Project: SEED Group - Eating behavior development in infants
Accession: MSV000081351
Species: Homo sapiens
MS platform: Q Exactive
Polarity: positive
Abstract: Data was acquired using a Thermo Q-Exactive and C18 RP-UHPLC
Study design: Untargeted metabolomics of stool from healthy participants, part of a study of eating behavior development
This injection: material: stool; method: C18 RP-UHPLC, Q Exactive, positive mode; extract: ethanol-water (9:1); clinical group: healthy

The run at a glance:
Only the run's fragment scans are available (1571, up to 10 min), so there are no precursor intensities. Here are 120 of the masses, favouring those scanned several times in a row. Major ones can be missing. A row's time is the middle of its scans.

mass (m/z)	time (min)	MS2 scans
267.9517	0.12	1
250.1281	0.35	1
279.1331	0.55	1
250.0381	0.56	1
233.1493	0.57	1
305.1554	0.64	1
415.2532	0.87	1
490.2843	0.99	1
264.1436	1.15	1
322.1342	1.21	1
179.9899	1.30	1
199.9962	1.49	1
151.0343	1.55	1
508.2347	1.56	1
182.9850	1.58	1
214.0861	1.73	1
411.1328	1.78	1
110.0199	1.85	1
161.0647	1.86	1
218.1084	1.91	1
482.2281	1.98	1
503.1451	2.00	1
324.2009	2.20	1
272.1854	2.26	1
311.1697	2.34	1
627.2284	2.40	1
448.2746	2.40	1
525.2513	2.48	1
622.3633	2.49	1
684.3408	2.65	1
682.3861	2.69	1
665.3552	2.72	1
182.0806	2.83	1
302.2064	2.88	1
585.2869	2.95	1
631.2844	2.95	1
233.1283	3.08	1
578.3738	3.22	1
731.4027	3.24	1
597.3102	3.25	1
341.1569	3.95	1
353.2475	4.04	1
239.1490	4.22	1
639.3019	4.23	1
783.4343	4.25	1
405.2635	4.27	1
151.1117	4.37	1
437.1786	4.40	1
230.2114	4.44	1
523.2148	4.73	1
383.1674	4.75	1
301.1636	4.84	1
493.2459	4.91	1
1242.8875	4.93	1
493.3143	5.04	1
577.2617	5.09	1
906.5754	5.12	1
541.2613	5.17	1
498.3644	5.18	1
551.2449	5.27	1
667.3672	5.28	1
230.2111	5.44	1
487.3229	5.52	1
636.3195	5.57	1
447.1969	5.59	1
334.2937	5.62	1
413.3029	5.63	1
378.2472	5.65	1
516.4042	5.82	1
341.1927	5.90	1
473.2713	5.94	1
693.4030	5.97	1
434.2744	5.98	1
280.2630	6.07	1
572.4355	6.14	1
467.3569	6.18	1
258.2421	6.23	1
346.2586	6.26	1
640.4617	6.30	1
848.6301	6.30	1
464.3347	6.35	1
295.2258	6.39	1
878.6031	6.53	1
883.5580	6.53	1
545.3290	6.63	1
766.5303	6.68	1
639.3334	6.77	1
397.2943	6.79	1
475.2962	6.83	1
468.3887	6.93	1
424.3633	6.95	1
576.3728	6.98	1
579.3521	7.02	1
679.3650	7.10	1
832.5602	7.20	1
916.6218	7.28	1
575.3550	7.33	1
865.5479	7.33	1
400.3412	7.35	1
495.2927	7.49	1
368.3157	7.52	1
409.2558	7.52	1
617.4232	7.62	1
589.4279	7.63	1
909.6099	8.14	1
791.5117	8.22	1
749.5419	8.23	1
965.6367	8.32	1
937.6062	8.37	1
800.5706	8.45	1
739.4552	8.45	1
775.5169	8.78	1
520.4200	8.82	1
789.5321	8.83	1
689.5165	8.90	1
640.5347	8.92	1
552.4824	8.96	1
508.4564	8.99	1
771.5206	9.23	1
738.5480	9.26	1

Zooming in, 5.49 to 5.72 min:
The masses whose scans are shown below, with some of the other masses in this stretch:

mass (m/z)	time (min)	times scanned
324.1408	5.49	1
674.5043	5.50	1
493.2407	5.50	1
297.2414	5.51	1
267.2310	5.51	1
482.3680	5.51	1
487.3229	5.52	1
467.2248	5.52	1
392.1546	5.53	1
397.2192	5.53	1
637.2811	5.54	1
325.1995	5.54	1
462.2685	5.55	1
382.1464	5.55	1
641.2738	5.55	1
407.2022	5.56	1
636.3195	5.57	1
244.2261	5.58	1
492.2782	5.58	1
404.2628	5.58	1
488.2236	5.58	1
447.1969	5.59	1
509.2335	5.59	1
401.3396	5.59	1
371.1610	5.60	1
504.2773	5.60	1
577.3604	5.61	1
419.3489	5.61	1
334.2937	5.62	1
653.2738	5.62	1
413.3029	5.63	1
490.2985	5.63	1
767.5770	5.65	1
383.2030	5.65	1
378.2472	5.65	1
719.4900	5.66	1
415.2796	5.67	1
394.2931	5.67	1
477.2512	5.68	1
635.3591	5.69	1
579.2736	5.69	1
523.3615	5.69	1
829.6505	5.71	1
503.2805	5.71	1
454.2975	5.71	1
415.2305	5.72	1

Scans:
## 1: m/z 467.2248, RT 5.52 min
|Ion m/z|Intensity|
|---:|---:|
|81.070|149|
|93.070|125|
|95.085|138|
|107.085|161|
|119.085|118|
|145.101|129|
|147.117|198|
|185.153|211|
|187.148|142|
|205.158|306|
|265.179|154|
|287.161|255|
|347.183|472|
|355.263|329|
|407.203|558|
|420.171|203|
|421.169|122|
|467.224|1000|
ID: Likely formula C22H36O9 ([M+Na]+, ion C22H36NaO9+).
Assigned peaks:
- 467.224 = precursor
- 407.203 = C20H32NaO7+
- 347.183 = C18H28NaO5+
- 287.161 = C16H24NaO3+
- 265.179 = C16H25O3+
- 205.158 = C14H21O+
- 187.148 = C14H19+
- 185.153 = C11H21O2+
- 147.117 = C11H15+
- 145.101 = C11H13+
- 119.085 = C9H11+
- 107.085 = C8H11+
- 95.085 = C7H11+
- 93.070 = C7H9+
- 81.070 = C6H9+

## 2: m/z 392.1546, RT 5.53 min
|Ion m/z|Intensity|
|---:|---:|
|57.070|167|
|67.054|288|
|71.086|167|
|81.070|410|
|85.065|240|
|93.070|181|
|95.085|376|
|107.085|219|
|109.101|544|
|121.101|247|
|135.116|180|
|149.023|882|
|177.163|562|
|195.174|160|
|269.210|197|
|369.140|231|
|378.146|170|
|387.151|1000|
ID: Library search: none. Formula: undetermined. Low-mass fragments fit 135.116 C10H15+, 121.101 C9H13+, 109.101 C8H13+, 107.085 C8H11+, 95.085 C7H11+, 93.070 C7H9+, 85.065 C5H9O+, 81.070 C6H9+, 71.086 C5H11+, 67.054 C5H7+, 57.070 C4H9+.

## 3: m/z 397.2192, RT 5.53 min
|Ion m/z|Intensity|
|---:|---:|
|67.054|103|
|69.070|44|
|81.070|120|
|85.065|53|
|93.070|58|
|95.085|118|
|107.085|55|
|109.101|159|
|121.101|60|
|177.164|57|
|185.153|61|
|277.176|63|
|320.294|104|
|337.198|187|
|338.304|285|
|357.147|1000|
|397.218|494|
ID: Likely formula C19H34O7 ([M+Na]+, ion C19H34NaO7+). Much of the strong signal is not assigned to this ion.

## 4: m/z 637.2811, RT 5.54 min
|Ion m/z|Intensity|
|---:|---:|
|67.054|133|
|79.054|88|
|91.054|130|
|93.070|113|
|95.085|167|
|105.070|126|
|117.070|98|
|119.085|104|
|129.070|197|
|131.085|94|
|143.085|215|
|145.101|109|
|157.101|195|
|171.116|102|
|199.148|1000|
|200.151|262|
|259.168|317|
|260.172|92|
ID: Best ion formula, uncertain: C30H46NaO13+.
Assigned peaks:
- 259.168 = C17H23O2+
- 199.148 = C15H19+
- 171.116 = C13H15+
- 157.101 = C12H13+
- 145.101 = C11H13+
- 143.085 = C11H11+
- 131.085 = C10H11+
- 129.070 = C10H9+
- 119.085 = C9H11+
- 117.070 = C9H9+
- 105.070 = C8H9+
- 95.085 = C7H11+
- 93.070 = C7H9+
- 91.054 = C7H7+
- 79.054 = C6H7+
- 67.054 = C5H7+

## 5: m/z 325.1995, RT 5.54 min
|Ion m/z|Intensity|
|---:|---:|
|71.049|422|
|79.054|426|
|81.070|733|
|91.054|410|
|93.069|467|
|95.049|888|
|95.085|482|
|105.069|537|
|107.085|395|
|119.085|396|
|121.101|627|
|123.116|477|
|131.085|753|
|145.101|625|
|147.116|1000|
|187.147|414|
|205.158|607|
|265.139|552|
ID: Level 3: related to the [M+H]+ ion of 1,5,9-trihydroxy-5,7,7-trimethyl-4,5a,6,8,8a,9-hexahydro-1H-azuleno[5,6-c]furan-3-one, CC1(C)CC2C(O)C3=C(CC(C)(O)C2C1)C(=O)OC3O, with +C3H6 (+42.0470 Da). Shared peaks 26, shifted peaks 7. That gives C18H28O5 ([M+H]+). Treat the relationship as a lead only.
Assigned peaks:
- 187.147 = C14H19+
- 147.116 = C11H15+
- 145.101 = C11H13+
- 131.085 = C10H11+
- 123.116 = C9H15+
- 121.101 = C9H13+
- 119.085 = C9H11+
- 107.085 = C8H11+
- 105.069 = C8H9+
- 95.085 = C7H11+
- 95.049 = C6H7O+
- 93.069 = C7H9+
- 91.054 = C7H7+
- 81.070 = C6H9+
- 79.054 = C6H7+
- 71.049 = C4H7O+

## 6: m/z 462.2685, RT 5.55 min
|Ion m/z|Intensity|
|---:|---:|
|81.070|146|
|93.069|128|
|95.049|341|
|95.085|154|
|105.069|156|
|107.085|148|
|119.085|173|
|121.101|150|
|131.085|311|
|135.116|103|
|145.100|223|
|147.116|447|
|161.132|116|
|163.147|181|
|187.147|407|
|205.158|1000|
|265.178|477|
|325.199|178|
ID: Elutes with scan 1, and together they fit one molecule, C22H36O9, as [M+Na]+ there and [M+NH4]+ here. The ion is then C22H40NO9+.
Assigned peaks:
- 325.199 = C18H29O5+
- 265.178 = C16H25O3+
- 205.158 = C14H21O+
- 187.147 = C14H19+
- 163.147 = C12H19+
- 161.132 = C12H17+
- 147.116 = C11H15+
- 145.100 = C11H13+
- 135.116 = C10H15+
- 131.085 = C10H11+
- 121.101 = C9H13+
- 119.085 = C9H11+
- 107.085 = C8H11+
- 105.069 = C8H9+
- 95.085 = C7H11+
- 95.049 = C6H7O+
- 93.069 = C7H9+
- 81.070 = C6H9+

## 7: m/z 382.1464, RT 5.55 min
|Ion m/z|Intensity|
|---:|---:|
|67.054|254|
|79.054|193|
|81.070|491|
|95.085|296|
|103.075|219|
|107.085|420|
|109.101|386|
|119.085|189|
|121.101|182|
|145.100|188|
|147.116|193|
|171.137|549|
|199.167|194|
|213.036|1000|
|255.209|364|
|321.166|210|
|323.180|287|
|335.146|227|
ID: Best ion formula, uncertain: C22H24NO3S+.
Assigned peaks:
- 213.036 = C13H9OS+
- 147.116 = C11H15+
- 145.100 = C11H13+
- 121.101 = C9H13+
- 119.085 = C9H11+
- 109.101 = C8H13+
- 107.085 = C8H11+
- 103.075 = C5H11O2+
- 95.085 = C7H11+
- 81.070 = C6H9+
- 79.054 = C6H7+
- 67.054 = C5H7+

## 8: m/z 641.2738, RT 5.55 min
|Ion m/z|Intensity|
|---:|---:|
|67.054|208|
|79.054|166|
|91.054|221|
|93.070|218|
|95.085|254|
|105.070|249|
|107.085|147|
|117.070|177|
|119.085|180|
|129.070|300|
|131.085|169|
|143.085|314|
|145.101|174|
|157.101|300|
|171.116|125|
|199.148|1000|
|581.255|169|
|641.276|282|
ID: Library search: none. Tentative formulas, best first: C38H41O9+ 0.49; C26H45N2O16+ 0.30. Mass differences fit C2H4O2 to 581.255. Low-mass fragments fit 171.116 C13H15+, 157.101 C12H13+, 145.101 C11H13+, 143.085 C11H11+, 131.085 C10H11+, 129.070 C10H9+, 119.085 C9H11+, 117.070 C9H9+, 107.085 C8H11+, 105.070 C8H9+, 95.085 C7H11+, 93.070 C7H9+, 91.054 C7H7+, 79.054 C6H7+, 67.054 C5H7+. Possible markers: 91.054 (benzyl or tropylium).

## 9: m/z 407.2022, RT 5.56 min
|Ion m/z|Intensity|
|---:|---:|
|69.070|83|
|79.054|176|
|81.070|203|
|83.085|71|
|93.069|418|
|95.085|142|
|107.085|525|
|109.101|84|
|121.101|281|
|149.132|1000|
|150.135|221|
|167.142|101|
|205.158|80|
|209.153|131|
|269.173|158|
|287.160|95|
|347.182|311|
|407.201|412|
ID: Likely formula C20H32O7 ([M+Na]+, ion C20H32NaO7+).
Assigned peaks:
- 407.201 = precursor
- 347.182 = C18H28NaO5+
- 287.160 = C16H24NaO3+
- 269.173 = C13H26NaO4+
- 209.153 = C13H21O2+
- 205.158 = C14H21O+
- 167.142 = C11H19O+
- 149.132 = C11H17+
- 121.101 = C9H13+
- 109.101 = C8H13+
- 107.085 = C8H11+
- 95.085 = C7H11+
- 93.069 = C7H9+
- 83.085 = C6H11+
- 81.070 = C6H9+
- 79.054 = C6H7+
- 69.070 = C5H9+

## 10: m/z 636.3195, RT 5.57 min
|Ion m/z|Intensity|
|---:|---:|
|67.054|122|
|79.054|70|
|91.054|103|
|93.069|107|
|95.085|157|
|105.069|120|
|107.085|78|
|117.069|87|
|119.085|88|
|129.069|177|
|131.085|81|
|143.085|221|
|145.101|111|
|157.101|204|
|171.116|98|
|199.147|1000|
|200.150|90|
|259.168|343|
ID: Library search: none. Tentative formulas, best first: C29H50NO14+ 0.22. Low-mass fragments fit 171.116 C13H15+, 157.101 C12H13+, 145.101 C11H13+, 143.085 C11H11+, 131.085 C10H11+, 129.069 C10H9+, 119.085 C9H11+, 117.069 C9H9+, 107.085 C8H11+, 105.069 C8H9+, 95.085 C7H11+, 93.069 C7H9+, 91.054 C7H7+, 79.054 C6H7+, 67.054 C5H7+.

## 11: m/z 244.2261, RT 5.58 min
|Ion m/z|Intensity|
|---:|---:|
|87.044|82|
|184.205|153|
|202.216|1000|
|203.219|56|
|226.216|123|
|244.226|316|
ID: Likely formula C14H29NO2 ([M+H]+, ion C14H30NO2+).
Assigned peaks:
- 244.226 = precursor
- 226.216 = C14H28NO+
- 202.216 = C12H28NO+
- 184.205 = C12H26N+
- 87.044 = C4H7O2+
Ranked candidates for C14H29NO2 [M+H]+:
- CCCCCCCCCCN(CCO)C(C)=O (in silico), p=21%
- other, p=79%

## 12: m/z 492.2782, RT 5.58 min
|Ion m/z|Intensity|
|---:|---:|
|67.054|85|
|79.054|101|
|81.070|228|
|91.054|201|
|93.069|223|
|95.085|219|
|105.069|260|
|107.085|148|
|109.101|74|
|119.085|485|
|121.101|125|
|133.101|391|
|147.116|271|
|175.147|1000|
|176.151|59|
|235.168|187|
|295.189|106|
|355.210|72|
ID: Likely formula C23H38O10 ([M+NH4]+, ion C23H42NO10+).
Assigned peaks:
- 355.210 = C19H31O6+
- 295.189 = C17H27O4+
- 235.168 = C15H23O2+
- 175.147 = C13H19+
- 147.116 = C11H15+
- 121.101 = C9H13+
- 119.085 = C9H11+
- 109.101 = C8H13+
- 107.085 = C8H11+
- 105.069 = C8H9+
- 95.085 = C7H11+
- 93.069 = C7H9+
- 91.054 = C7H7+
- 81.070 = C6H9+
- 79.054 = C6H7+
- 67.054 = C5H7+

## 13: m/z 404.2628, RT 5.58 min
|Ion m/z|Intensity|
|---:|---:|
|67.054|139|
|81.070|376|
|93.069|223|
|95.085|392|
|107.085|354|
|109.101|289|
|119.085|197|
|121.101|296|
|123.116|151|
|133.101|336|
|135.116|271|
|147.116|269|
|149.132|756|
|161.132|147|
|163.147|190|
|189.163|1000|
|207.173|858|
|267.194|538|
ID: Likely formula C20H34O7 ([M+NH4]+, ion C20H38NO7+).
Assigned peaks:
- 267.194 = C16H27O3+
- 207.173 = C14H23O+
- 189.163 = C14H21+
- 163.147 = C12H19+
- 161.132 = C12H17+
- 149.132 = C11H17+
- 147.116 = C11H15+
- 135.116 = C10H15+
- 123.116 = C9H15+
- 121.101 = C9H13+
- 119.085 = C9H11+
- 109.101 = C8H13+
- 107.085 = C8H11+
- 95.085 = C7H11+
- 93.069 = C7H9+
- 81.070 = C6H9+
- 67.054 = C5H7+

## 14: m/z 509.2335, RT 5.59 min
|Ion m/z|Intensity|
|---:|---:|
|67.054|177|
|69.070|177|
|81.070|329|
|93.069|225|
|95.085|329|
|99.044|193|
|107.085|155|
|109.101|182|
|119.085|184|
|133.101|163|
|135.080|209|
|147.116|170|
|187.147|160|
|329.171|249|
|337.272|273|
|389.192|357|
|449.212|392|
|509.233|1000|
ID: Likely formula C24H38O10 ([M+Na]+, ion C24H38NaO10+).
Assigned peaks:
- 509.233 = precursor
- 449.212 = C22H34NaO8+
- 389.192 = C20H30NaO6+
- 329.171 = C18H26NaO4+
- 187.147 = C14H19+
- 147.116 = C11H15+
- 135.080 = C9H11O+
- 119.085 = C9H11+
- 109.101 = C8H13+
- 107.085 = C8H11+
- 99.044 = C5H7O2+
- 95.085 = C7H11+
- 93.069 = C7H9+
- 81.070 = C6H9+
- 69.070 = C5H9+
- 67.054 = C5H7+

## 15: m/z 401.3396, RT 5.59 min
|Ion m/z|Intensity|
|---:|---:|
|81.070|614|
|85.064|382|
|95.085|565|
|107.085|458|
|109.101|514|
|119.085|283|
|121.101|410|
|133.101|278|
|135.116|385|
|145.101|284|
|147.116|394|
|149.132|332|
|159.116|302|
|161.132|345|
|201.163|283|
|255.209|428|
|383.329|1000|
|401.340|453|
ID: The ion is C27H45O2+. Class: Steroids and steroid derivatives.
Assigned peaks:
- 401.340 = precursor
- 383.329 = C27H43O+
- 255.209 = C19H27+
- 201.163 = C15H21+
- 161.132 = C12H17+
- 159.116 = C12H15+
- 149.132 = C11H17+
- 147.116 = C11H15+
- 145.101 = C11H13+
- 135.116 = C10H15+
- 121.101 = C9H13+
- 119.085 = C9H11+
- 109.101 = C8H13+
- 107.085 = C8H11+
- 95.085 = C7H11+
- 85.064 = C5H9O+
- 81.070 = C6H9+

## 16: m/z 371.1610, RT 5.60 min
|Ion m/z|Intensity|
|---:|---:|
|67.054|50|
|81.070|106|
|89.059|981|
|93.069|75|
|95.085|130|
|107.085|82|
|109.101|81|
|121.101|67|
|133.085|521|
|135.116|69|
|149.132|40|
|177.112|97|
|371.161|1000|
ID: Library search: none. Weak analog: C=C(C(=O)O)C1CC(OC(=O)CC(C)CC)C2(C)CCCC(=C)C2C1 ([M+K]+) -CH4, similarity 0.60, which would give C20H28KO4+. Tentative formulas, best first: C18H28O6P+ 0.33; C20H23N2O5+ 0.10. Low-mass fragments fit 135.116 C10H15+, 121.101 C9H13+, 109.101 C8H13+, 107.085 C8H11+, 95.085 C7H11+, 93.069 C7H9+, 89.059 C4H9O2+, 81.070 C6H9+, 67.054 C5H7+. Possible markers: 89.059 (polyethylene glycol unit).

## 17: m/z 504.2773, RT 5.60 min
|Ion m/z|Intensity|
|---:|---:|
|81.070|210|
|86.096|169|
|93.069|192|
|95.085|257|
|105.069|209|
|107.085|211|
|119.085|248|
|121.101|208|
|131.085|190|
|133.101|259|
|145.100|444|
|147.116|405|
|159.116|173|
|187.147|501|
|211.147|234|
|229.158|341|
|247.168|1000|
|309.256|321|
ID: Appears at about the same time as scan 14, and the two masses fit one molecule, C24H38O10, as [M+Na]+ there and [M+NH4]+ here. So this ion is probably C24H42NO10+.
Assigned peaks:
- 247.168 = C16H23O2+
- 229.158 = C16H21O+
- 211.147 = C16H19+
- 187.147 = C14H19+
- 159.116 = C12H15+
- 147.116 = C11H15+
- 145.100 = C11H13+
- 131.085 = C10H11+
- 121.101 = C9H13+
- 119.085 = C9H11+
- 107.085 = C8H11+
- 105.069 = C8H9+
- 95.085 = C7H11+
- 93.069 = C7H9+
- 81.070 = C6H9+

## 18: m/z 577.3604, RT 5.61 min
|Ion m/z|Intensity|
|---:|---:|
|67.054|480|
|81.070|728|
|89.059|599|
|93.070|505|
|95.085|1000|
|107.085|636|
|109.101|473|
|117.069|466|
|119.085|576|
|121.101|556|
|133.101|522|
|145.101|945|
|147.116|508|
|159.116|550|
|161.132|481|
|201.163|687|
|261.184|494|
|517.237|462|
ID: Best ion formula, uncertain: C35H49N2O5+. This scan alone may not settle the call.
Assigned peaks:
- 261.184 = C17H25O2+
- 201.163 = C15H21+
- 161.132 = C12H17+
- 159.116 = C12H15+
- 147.116 = C11H15+
- 145.101 = C11H13+
- 121.101 = C9H13+
- 119.085 = C9H11+
- 117.069 = C9H9+
- 109.101 = C8H13+
- 107.085 = C8H11+
- 95.085 = C7H11+
- 93.070 = C7H9+
- 81.070 = C6H9+
- 67.054 = C5H7+
Ranked candidates for C35H48N2O5 [M+H]+:
- CC(CCC(=O)NC(Cc1c[nH]c2ccccc12)C(=O)O)C1CCC2C3CCC4CC(O)CCC4(C)C3CC(=O)C12C (in silico), p=10%
- CC(CCC(=O)NC(Cc1c[nH]c2ccccc12)C(=O)O)C1CCC2C3C(=O)CC4CC(O)CCC4(C)C3CCC12C, p=6%
- other, p=84%

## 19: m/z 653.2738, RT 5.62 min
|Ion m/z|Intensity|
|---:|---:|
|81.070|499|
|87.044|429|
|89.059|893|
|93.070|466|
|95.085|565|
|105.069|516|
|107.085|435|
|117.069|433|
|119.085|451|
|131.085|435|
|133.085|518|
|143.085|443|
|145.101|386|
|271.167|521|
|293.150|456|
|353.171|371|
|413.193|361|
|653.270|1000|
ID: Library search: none. Formula: undetermined. Low-mass fragments fit 145.101 C11H13+, 143.085 C11H11+, 131.085 C10H11+, 119.085 C9H11+, 117.069 C9H9+, 107.085 C8H11+, 105.069 C8H9+, 95.085 C7H11+, 93.070 C7H9+, 89.059 C4H9O2+, 87.044 C4H7O2+, 81.070 C6H9+. Possible markers: 89.059 (polyethylene glycol unit).

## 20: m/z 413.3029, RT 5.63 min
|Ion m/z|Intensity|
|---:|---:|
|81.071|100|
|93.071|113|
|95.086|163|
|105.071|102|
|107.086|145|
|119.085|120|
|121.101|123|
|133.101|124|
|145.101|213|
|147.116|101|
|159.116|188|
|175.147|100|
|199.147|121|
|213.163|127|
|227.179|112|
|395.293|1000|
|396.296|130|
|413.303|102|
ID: Best ion formula, uncertain: C27H41O3+. This scan alone may not settle the call.
Assigned peaks:
- 413.303 = precursor
- 395.293 = C27H39O2+
- 227.179 = C17H23+
- 213.163 = C16H21+
- 199.147 = C15H19+
- 175.147 = C13H19+
- 159.116 = C12H15+
- 147.116 = C11H15+
- 145.101 = C11H13+
- 121.101 = C9H13+
- 119.085 = C9H11+
- 95.086 = C7H11+
- 93.071 = C7H9+

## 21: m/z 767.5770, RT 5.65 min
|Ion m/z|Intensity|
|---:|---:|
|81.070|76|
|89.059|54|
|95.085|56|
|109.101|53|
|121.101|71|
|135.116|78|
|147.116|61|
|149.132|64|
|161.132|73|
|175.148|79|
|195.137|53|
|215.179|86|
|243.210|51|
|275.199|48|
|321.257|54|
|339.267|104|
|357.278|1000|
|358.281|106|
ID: [M+H]+ of C48H78O7; a weak lead is CC(CCC(=O)OC1CCC2(C)C(CCC3C2CC(O)C2(C)C(C(C)CCC(=O)O)CCC32)C1)C1CCC2C3CCC4CC(O)CCC4(C)C3CC(O)C12C or something close to it. Class: Steroids and steroid derivatives.
Assigned peaks:
- 357.278 = C24H37O2+
- 339.267 = C24H35O+
- 321.257 = C24H33+
- 275.199 = C18H27O2+
- 243.210 = C18H27+
- 215.179 = C16H23+
- 195.137 = C12H19O2+
- 175.148 = C13H19+
- 161.132 = C12H17+
- 149.132 = C11H17+
- 147.116 = C11H15+
- 135.116 = C10H15+
- 121.101 = C9H13+
- 109.101 = C8H13+
- 95.085 = C7H11+
- 81.070 = C6H9+

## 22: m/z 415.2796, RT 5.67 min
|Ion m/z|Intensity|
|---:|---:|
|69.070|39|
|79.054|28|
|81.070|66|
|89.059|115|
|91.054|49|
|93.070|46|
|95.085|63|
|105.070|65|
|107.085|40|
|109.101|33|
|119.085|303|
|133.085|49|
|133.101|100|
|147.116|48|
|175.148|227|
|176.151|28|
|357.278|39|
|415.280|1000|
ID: Likely formula C24H40O4 ([M+Na]+, ion C24H40NaO4+).
Assigned peaks:
- 415.280 = precursor
- 175.148 = C13H19+
- 147.116 = C11H15+
- 119.085 = C9H11+
- 109.101 = C8H13+
- 107.085 = C8H11+
- 105.070 = C8H9+
- 95.085 = C7H11+
- 93.070 = C7H9+
- 91.054 = C7H7+
- 81.070 = C6H9+
- 79.054 = C6H7+
- 69.070 = C5H9+

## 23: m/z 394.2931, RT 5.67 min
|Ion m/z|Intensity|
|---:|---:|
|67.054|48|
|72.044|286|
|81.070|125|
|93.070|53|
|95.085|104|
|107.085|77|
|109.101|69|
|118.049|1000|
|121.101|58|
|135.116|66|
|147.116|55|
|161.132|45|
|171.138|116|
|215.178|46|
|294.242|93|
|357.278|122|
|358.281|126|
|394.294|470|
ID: Level 4: C23H40NO4+.
Assigned peaks:
- 394.294 = precursor
- 294.242 = C18H32NO2+
- 215.178 = C16H23+
- 171.138 = C10H19O2+
- 161.132 = C12H17+
- 147.116 = C11H15+
- 135.116 = C10H15+
- 121.101 = C9H13+
- 118.049 = C4H8NO3+
- 109.101 = C8H13+
- 107.085 = C8H11+
- 95.085 = C7H11+
- 93.070 = C7H9+
- 81.070 = C6H9+
- 72.044 = C3H6NO+
- 67.054 = C5H7+

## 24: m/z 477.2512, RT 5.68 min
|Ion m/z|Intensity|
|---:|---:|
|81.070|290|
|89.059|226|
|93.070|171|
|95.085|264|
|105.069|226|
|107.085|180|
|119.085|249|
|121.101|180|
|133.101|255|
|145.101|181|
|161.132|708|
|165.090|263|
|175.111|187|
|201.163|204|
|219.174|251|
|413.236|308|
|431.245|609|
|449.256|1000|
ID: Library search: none. Tentative formulas, best first: C25H38N2O5P+ 0.15. Mass differences fit CO to 449.256, CH2O2 to 431.245, CH2O2 + H2O to 413.236. Low-mass fragments fit 161.132 C12H17+, 145.101 C11H13+, 121.101 C9H13+, 119.085 C9H11+, 107.085 C8H11+, 105.069 C8H9+, 95.085 C7H11+, 93.070 C7H9+, 89.059 C4H9O2+, 81.070 C6H9+. Possible markers: 89.059 (polyethylene glycol unit).

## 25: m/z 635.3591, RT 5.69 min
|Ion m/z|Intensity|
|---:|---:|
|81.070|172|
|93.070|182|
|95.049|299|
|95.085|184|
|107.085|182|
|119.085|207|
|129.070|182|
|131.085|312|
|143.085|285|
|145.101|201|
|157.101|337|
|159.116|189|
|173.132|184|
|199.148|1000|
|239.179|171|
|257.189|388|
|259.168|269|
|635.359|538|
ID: Likely formula C29H56O13 ([M+Na]+, ion C29H56NaO13+). Another ion of the same compound would help confirm this.
Assigned peaks:
- 635.359 = precursor
- 259.168 = C17H23O2+
- 257.189 = C18H25O+
- 239.179 = C18H23+
- 199.148 = C15H19+
- 173.132 = C13H17+
- 159.116 = C12H15+
- 157.101 = C12H13+
- 145.101 = C11H13+
- 143.085 = C11H11+
- 131.085 = C10H11+
- 129.070 = C10H9+
- 119.085 = C9H11+
- 107.085 = C8H11+
- 95.085 = C7H11+
- 95.049 = C6H7O+
- 93.070 = C7H9+
- 81.070 = C6H9+

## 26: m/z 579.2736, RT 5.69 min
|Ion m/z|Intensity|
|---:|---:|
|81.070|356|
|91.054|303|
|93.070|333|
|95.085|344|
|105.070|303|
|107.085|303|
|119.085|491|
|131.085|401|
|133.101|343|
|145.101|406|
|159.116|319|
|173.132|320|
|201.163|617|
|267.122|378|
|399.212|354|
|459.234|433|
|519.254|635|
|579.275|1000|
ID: Best ion formula, uncertain: C28H44NaO11+.
Assigned peaks:
- 579.275 = precursor
- 519.254 = C26H40NaO9+
- 459.234 = C24H36NaO7+
- 399.212 = C22H32NaO5+
- 267.122 = C14H19O5+
- 201.163 = C15H21+
- 173.132 = C13H17+
- 159.116 = C12H15+
- 145.101 = C11H13+
- 131.085 = C10H11+
- 119.085 = C9H11+
- 107.085 = C8H11+
- 105.070 = C8H9+
- 95.085 = C7H11+
- 93.070 = C7H9+
- 91.054 = C7H7+
- 81.070 = C6H9+

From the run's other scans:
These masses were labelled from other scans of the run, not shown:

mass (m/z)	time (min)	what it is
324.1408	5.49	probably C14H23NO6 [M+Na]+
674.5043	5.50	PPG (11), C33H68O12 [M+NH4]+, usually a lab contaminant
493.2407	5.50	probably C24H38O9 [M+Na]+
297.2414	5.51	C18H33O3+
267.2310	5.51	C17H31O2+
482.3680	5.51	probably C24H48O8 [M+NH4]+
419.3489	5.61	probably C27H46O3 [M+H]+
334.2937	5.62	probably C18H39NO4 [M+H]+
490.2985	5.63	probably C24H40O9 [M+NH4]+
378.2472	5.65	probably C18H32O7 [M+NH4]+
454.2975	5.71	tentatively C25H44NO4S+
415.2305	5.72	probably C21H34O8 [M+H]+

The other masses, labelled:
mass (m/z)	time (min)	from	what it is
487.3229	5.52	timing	probably [M+Na]+ of the molecule that gives 482.3680 (C24H48O8)
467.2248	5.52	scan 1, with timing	probably [M+Na]+ of the molecule that gives 462.2685 (C22H36O9)
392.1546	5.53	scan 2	unlabelled
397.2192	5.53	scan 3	probably C19H34O7 [M+Na]+ (the spectrum may be mixed)
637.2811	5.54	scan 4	tentatively C30H46NaO13+
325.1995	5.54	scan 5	probably C18H28O5 [M+H]+
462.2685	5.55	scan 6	probably C22H36O9 [M+NH4]+
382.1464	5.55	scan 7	tentatively C22H24NO3S+
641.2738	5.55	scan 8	unlabelled
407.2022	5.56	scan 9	probably C20H32O7 [M+Na]+
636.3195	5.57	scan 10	unlabelled
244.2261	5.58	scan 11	probably C14H29NO2 [M+H]+
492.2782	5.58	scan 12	probably C23H38O10 [M+NH4]+
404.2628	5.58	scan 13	probably C20H34O7 [M+NH4]+
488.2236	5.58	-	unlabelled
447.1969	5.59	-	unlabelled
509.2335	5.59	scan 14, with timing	probably [M+Na]+ of the molecule that gives 504.2773 (C24H38O10)
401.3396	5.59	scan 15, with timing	probably [M+H-H2O]+ of the molecule that gives 419.3489 (C27H46O3)
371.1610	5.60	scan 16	unlabelled
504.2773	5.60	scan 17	probably C24H38O10 [M+NH4]+
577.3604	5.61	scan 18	tentatively C35H49N2O5+
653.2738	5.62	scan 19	unlabelled
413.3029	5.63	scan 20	tentatively C27H41O3+
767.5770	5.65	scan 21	tentatively CC(CCC(=O)OC1CCC2(C)C(CCC3C2CC(O)C2(C)C(C(C)CCC(=O)O)CCC32)C1)C1CCC2C3CCC4CC(O)CCC4(C)C3CC(O)C12C or an isomer, C48H78O7 [M+H]+
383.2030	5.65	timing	probably [M+Na]+ of the molecule that gives 378.2472 (C18H32O7)
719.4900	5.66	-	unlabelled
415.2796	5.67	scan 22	probably C24H40O4 [M+Na]+
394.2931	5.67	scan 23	C23H40NO4+
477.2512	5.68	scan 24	unlabelled
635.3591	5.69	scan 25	probably C29H56O13 [M+Na]+
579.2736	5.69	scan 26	tentatively C28H44NaO11+
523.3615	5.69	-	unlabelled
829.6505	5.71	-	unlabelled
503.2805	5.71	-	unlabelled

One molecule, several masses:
- At 5.51 min, 2 masses probably come from one molecule, C24H48O8: 482.3680 [M+NH4]+ and 487.3229 [M+Na]+.
- At 5.55 min, 2 masses probably come from one molecule, C22H36O9: 462.2685 [M+NH4]+ and 467.2248 [M+Na]+.
- At 5.60 min, 2 masses probably come from one molecule, C24H38O10: 504.2773 [M+NH4]+ and 509.2335 [M+Na]+.
- At 5.61 min, 2 masses probably come from one molecule, C27H46O3: 419.3489 [M+H]+ and 401.3396 [M+H-H2O]+.
- At 5.65 min, 2 masses probably come from one molecule, C18H32O7: 378.2472 [M+NH4]+ and 383.2030 [M+Na]+.